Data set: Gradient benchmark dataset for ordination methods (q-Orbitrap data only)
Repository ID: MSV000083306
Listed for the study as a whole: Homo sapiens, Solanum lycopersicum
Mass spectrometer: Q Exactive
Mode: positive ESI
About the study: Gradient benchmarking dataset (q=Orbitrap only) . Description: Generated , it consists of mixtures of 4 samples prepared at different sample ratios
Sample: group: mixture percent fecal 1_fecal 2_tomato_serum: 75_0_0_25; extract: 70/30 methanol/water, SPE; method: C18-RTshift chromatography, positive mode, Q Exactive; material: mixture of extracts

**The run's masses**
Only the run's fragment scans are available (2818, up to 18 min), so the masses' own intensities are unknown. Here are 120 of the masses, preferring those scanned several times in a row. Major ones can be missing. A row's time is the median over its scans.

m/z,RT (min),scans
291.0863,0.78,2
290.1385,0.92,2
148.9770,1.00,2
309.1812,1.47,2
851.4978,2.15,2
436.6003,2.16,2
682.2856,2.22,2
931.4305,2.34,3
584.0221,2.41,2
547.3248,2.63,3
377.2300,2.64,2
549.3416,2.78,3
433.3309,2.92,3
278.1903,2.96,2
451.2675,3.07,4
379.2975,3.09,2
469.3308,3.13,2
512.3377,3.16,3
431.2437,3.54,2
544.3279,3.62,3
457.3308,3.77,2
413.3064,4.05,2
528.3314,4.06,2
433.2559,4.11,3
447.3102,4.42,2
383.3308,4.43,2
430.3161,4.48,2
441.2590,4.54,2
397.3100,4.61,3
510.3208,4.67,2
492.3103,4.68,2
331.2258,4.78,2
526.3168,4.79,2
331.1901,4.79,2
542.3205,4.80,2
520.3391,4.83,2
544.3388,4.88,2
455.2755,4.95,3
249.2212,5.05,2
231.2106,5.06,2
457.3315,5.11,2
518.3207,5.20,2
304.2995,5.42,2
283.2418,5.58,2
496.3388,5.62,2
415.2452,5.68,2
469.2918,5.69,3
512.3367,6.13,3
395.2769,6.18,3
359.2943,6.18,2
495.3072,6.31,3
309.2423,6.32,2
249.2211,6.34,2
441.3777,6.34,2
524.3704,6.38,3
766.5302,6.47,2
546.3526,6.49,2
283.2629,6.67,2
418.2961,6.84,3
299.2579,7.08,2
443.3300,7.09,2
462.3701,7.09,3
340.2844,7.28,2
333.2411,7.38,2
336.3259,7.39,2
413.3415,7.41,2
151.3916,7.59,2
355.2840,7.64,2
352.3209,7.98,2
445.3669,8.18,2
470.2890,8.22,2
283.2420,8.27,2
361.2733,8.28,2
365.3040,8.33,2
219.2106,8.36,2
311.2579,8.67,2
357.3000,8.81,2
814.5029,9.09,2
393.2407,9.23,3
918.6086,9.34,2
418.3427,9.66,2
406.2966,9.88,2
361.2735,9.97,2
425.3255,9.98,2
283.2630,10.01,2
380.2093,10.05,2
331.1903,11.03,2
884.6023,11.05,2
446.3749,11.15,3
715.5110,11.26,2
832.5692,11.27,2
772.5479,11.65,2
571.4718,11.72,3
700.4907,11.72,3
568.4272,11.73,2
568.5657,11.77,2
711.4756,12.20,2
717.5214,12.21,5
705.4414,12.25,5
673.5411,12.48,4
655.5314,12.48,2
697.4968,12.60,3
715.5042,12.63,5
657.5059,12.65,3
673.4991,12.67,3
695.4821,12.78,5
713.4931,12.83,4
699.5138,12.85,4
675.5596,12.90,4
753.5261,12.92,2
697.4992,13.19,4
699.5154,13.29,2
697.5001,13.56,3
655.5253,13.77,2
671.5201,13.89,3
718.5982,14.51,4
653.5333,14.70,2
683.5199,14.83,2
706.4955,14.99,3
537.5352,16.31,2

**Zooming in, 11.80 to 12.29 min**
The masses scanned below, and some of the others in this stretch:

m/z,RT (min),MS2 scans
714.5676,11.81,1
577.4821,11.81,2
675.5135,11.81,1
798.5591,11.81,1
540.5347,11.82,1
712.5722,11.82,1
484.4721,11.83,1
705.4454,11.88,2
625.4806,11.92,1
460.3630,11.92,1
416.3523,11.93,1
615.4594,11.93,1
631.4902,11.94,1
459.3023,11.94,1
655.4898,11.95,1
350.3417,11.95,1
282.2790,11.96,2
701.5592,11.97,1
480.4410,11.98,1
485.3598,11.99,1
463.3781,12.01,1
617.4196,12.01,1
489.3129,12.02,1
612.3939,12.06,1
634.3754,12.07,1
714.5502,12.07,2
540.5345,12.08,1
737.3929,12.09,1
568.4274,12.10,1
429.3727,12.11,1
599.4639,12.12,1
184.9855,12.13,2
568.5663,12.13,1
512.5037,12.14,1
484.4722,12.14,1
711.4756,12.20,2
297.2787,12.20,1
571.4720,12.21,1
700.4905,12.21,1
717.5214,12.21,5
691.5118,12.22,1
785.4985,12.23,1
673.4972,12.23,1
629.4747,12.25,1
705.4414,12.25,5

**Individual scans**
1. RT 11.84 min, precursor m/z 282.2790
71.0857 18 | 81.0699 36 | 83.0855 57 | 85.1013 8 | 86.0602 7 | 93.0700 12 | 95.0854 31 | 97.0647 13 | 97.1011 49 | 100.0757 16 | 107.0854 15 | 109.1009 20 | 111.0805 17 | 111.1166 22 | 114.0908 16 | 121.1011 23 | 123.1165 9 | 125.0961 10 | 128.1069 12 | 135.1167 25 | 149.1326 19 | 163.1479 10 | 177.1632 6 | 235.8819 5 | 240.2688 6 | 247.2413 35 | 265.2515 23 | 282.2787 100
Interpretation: Tentatively the lipid FA 18:1 amide (C18H35NO, [M+H]+).
Annotated peaks: m/z 71.0857 C5H11+; m/z 81.0699 C6H9+; m/z 83.0855 C6H11+; m/z 85.1013 C6H13+; m/z 86.0602 C4H8NO+; m/z 93.0700 C7H9+; m/z 95.0854 C7H11+; m/z 97.0647 C6H9O+; m/z 97.1011 C7H13+; m/z 100.0757 C5H10NO+; m/z 107.0854 C8H11+; m/z 109.1009 C8H13+; m/z 111.0805 C7H11O+; m/z 111.1166 C8H15+; m/z 114.0908 C6H12NO+; m/z 125.0961 C8H13O+; m/z 128.1069 C7H14NO+; m/z 149.1326 C11H17+; m/z 240.2688 C16H34N+; m/z 247.2413 C18H31+; m/z 265.2515 C18H33O+; m/z 282.2787 precursor

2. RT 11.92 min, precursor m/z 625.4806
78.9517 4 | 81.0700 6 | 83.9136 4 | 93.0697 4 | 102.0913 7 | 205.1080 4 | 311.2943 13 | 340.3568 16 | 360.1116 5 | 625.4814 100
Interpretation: Low-mass fragments fit 102.0913 C5H12NO+, 93.0697 C7H9+, 81.0700 C6H9+.

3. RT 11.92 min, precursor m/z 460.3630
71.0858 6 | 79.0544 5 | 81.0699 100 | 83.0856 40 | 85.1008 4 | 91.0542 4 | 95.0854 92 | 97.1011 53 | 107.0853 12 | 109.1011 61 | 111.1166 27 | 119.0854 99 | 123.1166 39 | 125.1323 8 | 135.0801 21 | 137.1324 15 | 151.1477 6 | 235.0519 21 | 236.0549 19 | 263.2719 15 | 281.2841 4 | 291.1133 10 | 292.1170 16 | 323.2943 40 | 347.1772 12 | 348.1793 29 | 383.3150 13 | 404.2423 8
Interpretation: Ion C25H50NO6+, likely [M+NH4]+ of C25H46O6; structure open.
Annotated peaks: m/z 71.0858 C5H11+; m/z 79.0544 C6H7+; m/z 81.0699 C6H9+; m/z 83.0856 C6H11+; m/z 95.0854 C7H11+; m/z 97.1011 C7H13+; m/z 107.0853 C8H11+; m/z 109.1011 C8H13+; m/z 111.1166 C8H15+; m/z 119.0854 C9H11+; m/z 125.1323 C9H17+; m/z 135.0801 C9H11O+; m/z 137.1324 C10H17+; m/z 151.1477 C11H19+; m/z 281.2841 C19H37O+; m/z 323.2943 C21H39O2+; m/z 383.3150 C23H43O4+

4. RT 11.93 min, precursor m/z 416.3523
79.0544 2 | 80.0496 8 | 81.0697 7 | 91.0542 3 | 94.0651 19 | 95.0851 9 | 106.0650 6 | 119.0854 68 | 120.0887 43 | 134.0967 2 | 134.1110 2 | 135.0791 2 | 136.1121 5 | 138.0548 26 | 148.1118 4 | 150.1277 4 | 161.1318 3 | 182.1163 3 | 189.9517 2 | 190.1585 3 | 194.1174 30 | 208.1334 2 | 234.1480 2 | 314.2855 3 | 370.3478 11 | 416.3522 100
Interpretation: The ion is C27H46NO2+.
Annotated peaks: m/z 80.0496 C5H6N+; m/z 81.0697 C6H9+; m/z 91.0542 C7H7+; m/z 94.0651 C6H8N+; m/z 95.0851 C7H11+; m/z 106.0650 C7H8N+; m/z 119.0854 C9H11+; m/z 136.1121 C9H14N+; m/z 138.0548 C7H8NO2+; m/z 148.1118 C10H14N+; m/z 150.1277 C10H16N+; m/z 190.1585 C13H20N+; m/z 194.1174 C11H16NO2+; m/z 370.3478 C26H44N+; m/z 416.3522 precursor

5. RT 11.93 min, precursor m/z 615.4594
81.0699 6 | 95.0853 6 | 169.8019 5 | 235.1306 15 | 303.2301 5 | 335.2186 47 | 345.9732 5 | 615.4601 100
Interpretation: Ion C36H64NaO6+, likely [M+Na]+ of C36H64O6; structure open. Class: Fatty Acyls.
Annotated peaks: m/z 81.0699 C6H9+; m/z 95.0853 C7H11+; m/z 235.1306 C12H20NaO3+; m/z 303.2301 C18H32NaO2+; m/z 335.2186 C18H32NaO4+; m/z 615.4601 precursor

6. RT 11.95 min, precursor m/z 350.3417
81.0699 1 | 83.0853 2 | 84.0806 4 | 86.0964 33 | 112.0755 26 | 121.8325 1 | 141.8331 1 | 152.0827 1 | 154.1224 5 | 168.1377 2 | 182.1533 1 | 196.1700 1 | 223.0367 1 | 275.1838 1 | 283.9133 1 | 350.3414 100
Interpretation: Ion C23H44NO+, likely [M+H]+ of C23H43NO; structure open. Class: Piperidines.
Annotated peaks: m/z 83.0853 C6H11+; m/z 84.0806 C5H10N+; m/z 86.0964 C5H12N+; m/z 112.0755 C6H10NO+; m/z 154.1224 C9H16NO+; m/z 168.1377 C10H18NO+; m/z 350.3414 precursor

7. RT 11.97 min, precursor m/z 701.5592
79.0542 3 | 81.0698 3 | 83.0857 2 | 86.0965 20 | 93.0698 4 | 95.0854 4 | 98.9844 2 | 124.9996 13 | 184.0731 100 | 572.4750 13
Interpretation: sphingomyelin; SM 34:2;O2; C39H77N2O6P; [M+H]+. Only the total of carbons and double bonds is known.
Annotated peaks: m/z 86.0965 C5H12N+; m/z 93.0698 C7H9+; m/z 95.0854 C7H11+; m/z 124.9996 C2H6O4P+; m/z 184.0731 C5H15NO4P+

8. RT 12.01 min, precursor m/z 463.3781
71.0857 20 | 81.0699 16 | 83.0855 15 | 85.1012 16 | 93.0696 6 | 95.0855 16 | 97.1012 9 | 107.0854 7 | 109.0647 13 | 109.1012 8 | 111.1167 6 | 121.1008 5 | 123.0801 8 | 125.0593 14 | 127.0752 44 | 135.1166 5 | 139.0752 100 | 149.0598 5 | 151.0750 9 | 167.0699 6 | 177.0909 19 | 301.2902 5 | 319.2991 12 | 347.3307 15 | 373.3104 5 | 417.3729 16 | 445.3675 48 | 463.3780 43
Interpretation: The ion is C29H51O4+.
Annotated peaks: m/z 71.0857 C5H11+; m/z 81.0699 C6H9+; m/z 83.0855 C6H11+; m/z 85.1012 C6H13+; m/z 93.0696 C7H9+; m/z 95.0855 C7H11+; m/z 97.1012 C7H13+; m/z 107.0854 C8H11+; m/z 109.0647 C7H9O+; m/z 109.1012 C8H13+; m/z 111.1167 C8H15+; m/z 123.0801 C8H11O+; m/z 125.0593 C7H9O2+; m/z 127.0752 C7H11O2+; m/z 139.0752 C8H11O2+; m/z 149.0598 C9H9O2+; m/z 151.0750 C9H11O2+; m/z 167.0699 C9H11O3+; m/z 177.0909 C11H13O2+; m/z 319.2991 C22H39O+; m/z 347.3307 C24H43O+; m/z 373.3104 C25H41O2+; m/z 417.3729 C28H49O2+; m/z 445.3675 C29H49O3+; m/z 463.3780 precursor

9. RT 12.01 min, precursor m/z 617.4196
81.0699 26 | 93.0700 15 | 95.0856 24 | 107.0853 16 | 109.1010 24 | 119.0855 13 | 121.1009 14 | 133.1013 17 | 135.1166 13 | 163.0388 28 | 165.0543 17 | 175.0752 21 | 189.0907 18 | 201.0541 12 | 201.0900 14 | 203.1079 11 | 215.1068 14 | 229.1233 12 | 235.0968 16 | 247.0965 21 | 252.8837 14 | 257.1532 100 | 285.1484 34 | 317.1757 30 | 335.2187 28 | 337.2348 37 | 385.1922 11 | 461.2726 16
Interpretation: Best ion formula, uncertain: C40H57O5+.
Annotated peaks: m/z 81.0699 C6H9+; m/z 93.0700 C7H9+; m/z 95.0856 C7H11+; m/z 107.0853 C8H11+; m/z 109.1010 C8H13+; m/z 119.0855 C9H11+; m/z 163.0388 C9H7O3+; m/z 165.0543 C9H9O3+; m/z 175.0752 C11H11O2+; m/z 189.0907 C12H13O2+; m/z 201.0541 C12H9O3+; m/z 201.0900 C13H13O2+; m/z 215.1068 C14H15O2+; m/z 235.0968 C13H15O4+; m/z 247.0965 C14H15O4+; m/z 257.1532 C17H21O2+; m/z 285.1484 C18H21O3+

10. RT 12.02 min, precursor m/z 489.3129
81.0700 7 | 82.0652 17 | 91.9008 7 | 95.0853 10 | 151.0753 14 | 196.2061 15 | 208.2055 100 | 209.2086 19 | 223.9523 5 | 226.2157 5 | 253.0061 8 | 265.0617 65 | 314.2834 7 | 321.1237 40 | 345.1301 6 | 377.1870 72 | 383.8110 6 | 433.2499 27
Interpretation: Neutral losses: C4H8 to 433.2499. Low-mass fragments fit 151.0753 C9H11O2+, 95.0853 C7H11+, 82.0652 C5H8N+, 81.0700 C6H9+.

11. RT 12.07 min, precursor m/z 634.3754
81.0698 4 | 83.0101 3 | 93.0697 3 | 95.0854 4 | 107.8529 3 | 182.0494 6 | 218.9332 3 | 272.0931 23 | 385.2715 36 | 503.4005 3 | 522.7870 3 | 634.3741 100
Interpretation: Low-mass fragments fit 95.0854 C7H11+, 93.0697 C7H9+, 81.0698 C6H9+.

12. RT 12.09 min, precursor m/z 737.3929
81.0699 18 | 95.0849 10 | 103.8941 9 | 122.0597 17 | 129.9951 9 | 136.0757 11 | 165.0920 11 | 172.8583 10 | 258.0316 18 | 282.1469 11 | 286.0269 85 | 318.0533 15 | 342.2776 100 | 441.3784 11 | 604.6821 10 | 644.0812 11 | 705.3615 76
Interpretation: Low-mass fragments fit 136.0757 C8H10NO+, 122.0597 C7H8NO+, 95.0849 C7H11+, 81.0699 C6H9+.

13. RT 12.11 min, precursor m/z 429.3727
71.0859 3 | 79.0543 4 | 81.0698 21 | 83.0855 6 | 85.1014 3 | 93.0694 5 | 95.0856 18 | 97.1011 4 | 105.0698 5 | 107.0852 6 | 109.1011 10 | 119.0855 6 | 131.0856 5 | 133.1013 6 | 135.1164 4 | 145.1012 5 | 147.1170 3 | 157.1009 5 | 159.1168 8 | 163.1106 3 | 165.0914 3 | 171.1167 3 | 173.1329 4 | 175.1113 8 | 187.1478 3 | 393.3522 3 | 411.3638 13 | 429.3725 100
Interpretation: [M+H]+ of C29H48O2; a weak lead is CCC(CCC(C)C1CCC2C3C(=O)C=C4CC(O)CCC4(C)C3CCC12C)C(C)C or something close to it. Class: Steroids and steroid derivatives.
Annotated peaks: m/z 71.0859 C5H11+; m/z 79.0543 C6H7+; m/z 81.0698 C6H9+; m/z 83.0855 C6H11+; m/z 85.1014 C6H13+; m/z 93.0694 C7H9+; m/z 95.0856 C7H11+; m/z 97.1011 C7H13+; m/z 105.0698 C8H9+; m/z 107.0852 C8H11+; m/z 109.1011 C8H13+; m/z 119.0855 C9H11+; m/z 131.0856 C10H11+; m/z 145.1012 C11H13+; m/z 147.1170 C11H15+; m/z 157.1009 C12H13+; m/z 159.1168 C12H15+; m/z 163.1106 C11H15O+; m/z 165.0914 C10H13O2+; m/z 171.1167 C13H15+; m/z 173.1329 C13H17+; m/z 175.1113 C12H15O+; m/z 187.1478 C14H19+; m/z 393.3522 C29H45+; m/z 429.3725 precursor
Ranked candidates for C29H48O2 [M+H]+: CCC(CCC(C)C1CCC2C3C(=O)C=C4CC(O)CCC4(C)C3CCC12C)C(C)C 44%; Stigmastane-3,6-dione, CCC(CCC(C)C1CCC2C3CC(=O)C4CC(=O)CCC4(C)C3CCC12C)C(C)C 8%; CCC(CCC(C)C1CCC2C3C(C=O)=C4CC(O)CCC4(C)C3CCC12C)C(C)C 4%; CCC(CCC(C)C1CCC2C3C(=O)C(=O)C4CCCCC4(C)C3CCC12C)C(C)C 3%; other 41%

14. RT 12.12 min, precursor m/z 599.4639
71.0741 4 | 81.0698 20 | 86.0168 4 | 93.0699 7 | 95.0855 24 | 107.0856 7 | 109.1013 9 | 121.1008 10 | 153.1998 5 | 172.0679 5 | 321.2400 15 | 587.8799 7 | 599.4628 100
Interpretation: Best ion formula, uncertain: C36H64NaO5+.
Annotated peaks: m/z 81.0698 C6H9+; m/z 93.0699 C7H9+; m/z 95.0855 C7H11+; m/z 107.0856 C8H11+; m/z 109.1013 C8H13+; m/z 321.2400 C18H34NaO3+; m/z 599.4628 precursor

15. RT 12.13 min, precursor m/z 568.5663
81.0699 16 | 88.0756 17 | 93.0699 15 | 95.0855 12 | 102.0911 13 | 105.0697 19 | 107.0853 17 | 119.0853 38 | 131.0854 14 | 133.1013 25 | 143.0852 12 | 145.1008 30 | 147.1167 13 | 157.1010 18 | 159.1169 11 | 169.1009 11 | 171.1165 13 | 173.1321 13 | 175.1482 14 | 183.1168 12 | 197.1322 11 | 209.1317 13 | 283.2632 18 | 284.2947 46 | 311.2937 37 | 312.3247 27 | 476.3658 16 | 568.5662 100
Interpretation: Best ion formula, uncertain: C36H74NO3+. This scan alone may not settle the call.
Annotated peaks: m/z 81.0699 C6H9+; m/z 88.0756 C4H10NO+; m/z 93.0699 C7H9+; m/z 95.0855 C7H11+; m/z 102.0911 C5H12NO+; m/z 105.0697 C8H9+; m/z 107.0853 C8H11+; m/z 119.0853 C9H11+; m/z 131.0854 C10H11+; m/z 145.1008 C11H13+; m/z 147.1167 C11H15+; m/z 159.1169 C12H15+; m/z 173.1321 C13H17+; m/z 175.1482 C13H19+; m/z 283.2632 C18H35O2+; m/z 284.2947 C18H38NO+; m/z 311.2937 C20H39O2+; m/z 312.3247 C20H42NO+; m/z 568.5662 precursor

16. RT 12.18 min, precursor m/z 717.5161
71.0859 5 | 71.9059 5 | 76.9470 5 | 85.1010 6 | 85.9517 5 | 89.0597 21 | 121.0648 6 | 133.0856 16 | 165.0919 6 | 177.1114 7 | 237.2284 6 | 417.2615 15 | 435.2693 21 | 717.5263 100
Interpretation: Tentative formulas, best first: C38H74N2O8P+, score 0.21. Low-mass fragments fit 121.0648 C8H9O+, 89.0597 C4H9O2+, 85.1010 C6H13+, 71.0859 C5H11+. Possible markers: 89.0597 (polyethylene glycol unit).

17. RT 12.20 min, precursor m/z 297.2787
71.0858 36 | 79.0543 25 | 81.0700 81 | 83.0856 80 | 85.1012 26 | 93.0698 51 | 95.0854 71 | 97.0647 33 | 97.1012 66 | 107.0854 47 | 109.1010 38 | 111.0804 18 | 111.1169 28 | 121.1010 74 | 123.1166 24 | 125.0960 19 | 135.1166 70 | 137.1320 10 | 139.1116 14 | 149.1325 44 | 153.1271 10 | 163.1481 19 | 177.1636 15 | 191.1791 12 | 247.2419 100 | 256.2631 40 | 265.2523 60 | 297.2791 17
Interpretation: Ion C19H37O2+, likely [M+H]+ of C19H36O2; structure open. Class: Fatty Acyls.
Annotated peaks: m/z 71.0858 C5H11+; m/z 79.0543 C6H7+; m/z 81.0700 C6H9+; m/z 83.0856 C6H11+; m/z 85.1012 C6H13+; m/z 93.0698 C7H9+; m/z 95.0854 C7H11+; m/z 97.0647 C6H9O+; m/z 97.1012 C7H13+; m/z 107.0854 C8H11+; m/z 109.1010 C8H13+; m/z 111.0804 C7H11O+; m/z 111.1169 C8H15+; m/z 125.0960 C8H13O+; m/z 137.1320 C10H17+; m/z 139.1116 C9H15O+; m/z 149.1325 C11H17+; m/z 153.1271 C10H17O+; m/z 163.1481 C12H19+; m/z 247.2419 C18H31+; m/z 265.2523 C18H33O+; m/z 297.2791 precursor

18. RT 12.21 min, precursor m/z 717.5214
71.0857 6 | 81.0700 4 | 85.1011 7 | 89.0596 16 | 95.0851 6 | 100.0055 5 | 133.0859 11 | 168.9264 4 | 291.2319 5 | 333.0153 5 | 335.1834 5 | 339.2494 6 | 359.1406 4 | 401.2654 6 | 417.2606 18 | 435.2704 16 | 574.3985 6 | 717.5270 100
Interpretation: Low-mass fragments fit 95.0851 C7H11+, 89.0596 C4H9O2+, 85.1011 C6H13+, 81.0700 C6H9+, 71.0857 C5H11+. Possible markers: 89.0596 (polyethylene glycol unit).

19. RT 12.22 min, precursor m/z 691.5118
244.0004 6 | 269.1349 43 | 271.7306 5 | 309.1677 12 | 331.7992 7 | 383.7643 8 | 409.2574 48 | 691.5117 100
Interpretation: Tentative formulas, best first: C39H72NaO8+, score 0.33.

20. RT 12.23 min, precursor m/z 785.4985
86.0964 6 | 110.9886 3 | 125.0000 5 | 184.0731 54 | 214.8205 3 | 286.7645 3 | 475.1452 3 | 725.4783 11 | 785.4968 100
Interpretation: Neutral losses: C2H4O2 to 725.4783. Low-mass fragments fit 86.0964 C5H12N+.

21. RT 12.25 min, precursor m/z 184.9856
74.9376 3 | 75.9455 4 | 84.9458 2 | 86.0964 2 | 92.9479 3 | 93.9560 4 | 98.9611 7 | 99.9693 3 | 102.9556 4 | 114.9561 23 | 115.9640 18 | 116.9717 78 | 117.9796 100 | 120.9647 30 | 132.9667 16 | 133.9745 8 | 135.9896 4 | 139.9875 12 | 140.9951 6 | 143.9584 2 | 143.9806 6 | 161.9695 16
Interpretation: Reads as inorganic or metal-containing ion.

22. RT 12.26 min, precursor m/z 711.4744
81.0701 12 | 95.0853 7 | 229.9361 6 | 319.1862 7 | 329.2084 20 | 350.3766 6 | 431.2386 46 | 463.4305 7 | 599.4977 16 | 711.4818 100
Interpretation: Low-mass fragments fit 95.0853 C7H11+, 81.0701 C6H9+.

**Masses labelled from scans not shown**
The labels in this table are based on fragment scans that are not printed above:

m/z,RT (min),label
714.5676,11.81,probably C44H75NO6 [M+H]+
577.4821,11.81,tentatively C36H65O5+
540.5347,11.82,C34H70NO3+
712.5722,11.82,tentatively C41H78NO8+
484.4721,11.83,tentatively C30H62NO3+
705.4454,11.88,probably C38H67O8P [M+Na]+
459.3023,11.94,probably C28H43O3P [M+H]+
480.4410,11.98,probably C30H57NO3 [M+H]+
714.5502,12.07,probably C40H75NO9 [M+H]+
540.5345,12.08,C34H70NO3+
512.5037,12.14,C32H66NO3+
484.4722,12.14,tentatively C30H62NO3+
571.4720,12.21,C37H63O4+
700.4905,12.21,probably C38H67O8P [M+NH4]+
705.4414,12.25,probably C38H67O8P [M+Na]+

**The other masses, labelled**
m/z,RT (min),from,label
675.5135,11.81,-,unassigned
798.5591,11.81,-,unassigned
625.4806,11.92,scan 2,unassigned
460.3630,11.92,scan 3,probably C25H46O6 [M+NH4]+
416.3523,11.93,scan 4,C27H46NO2+
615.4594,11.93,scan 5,probably C36H64O6 [M+Na]+
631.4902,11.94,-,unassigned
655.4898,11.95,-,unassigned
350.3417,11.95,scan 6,probably C23H43NO [M+H]+
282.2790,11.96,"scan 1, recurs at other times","tentatively FA 18:1 amide, C18H35NO [M+H]+, usually a lab contaminant (perhaps background, or a peak's tail)"
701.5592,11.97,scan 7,"SM 34:2;O2, C39H77N2O6P [M+H]+"
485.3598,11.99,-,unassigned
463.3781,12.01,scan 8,C29H51O4+
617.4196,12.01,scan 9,tentatively C40H57O5+
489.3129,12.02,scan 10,unassigned
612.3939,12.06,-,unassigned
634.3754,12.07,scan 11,unassigned
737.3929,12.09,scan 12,unassigned
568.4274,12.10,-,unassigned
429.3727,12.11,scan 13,"tentatively CCC(CCC(C)C1CCC2C3C(=O)C=C4CC(O)CCC4(C)C3CCC12C)C(C)C or an isomer, C29H48O2 [M+H]+"
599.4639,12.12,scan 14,tentatively C36H64NaO5+
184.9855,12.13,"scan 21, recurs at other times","probably an inorganic or metal-containing ion (perhaps background, or a peak's tail)"
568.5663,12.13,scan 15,tentatively C36H74NO3+
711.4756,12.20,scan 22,unassigned
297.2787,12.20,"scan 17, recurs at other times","probably C19H36O2 [M+H]+ (perhaps background, or a peak's tail)"
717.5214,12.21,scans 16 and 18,unassigned
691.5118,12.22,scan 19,unassigned
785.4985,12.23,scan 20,unassigned
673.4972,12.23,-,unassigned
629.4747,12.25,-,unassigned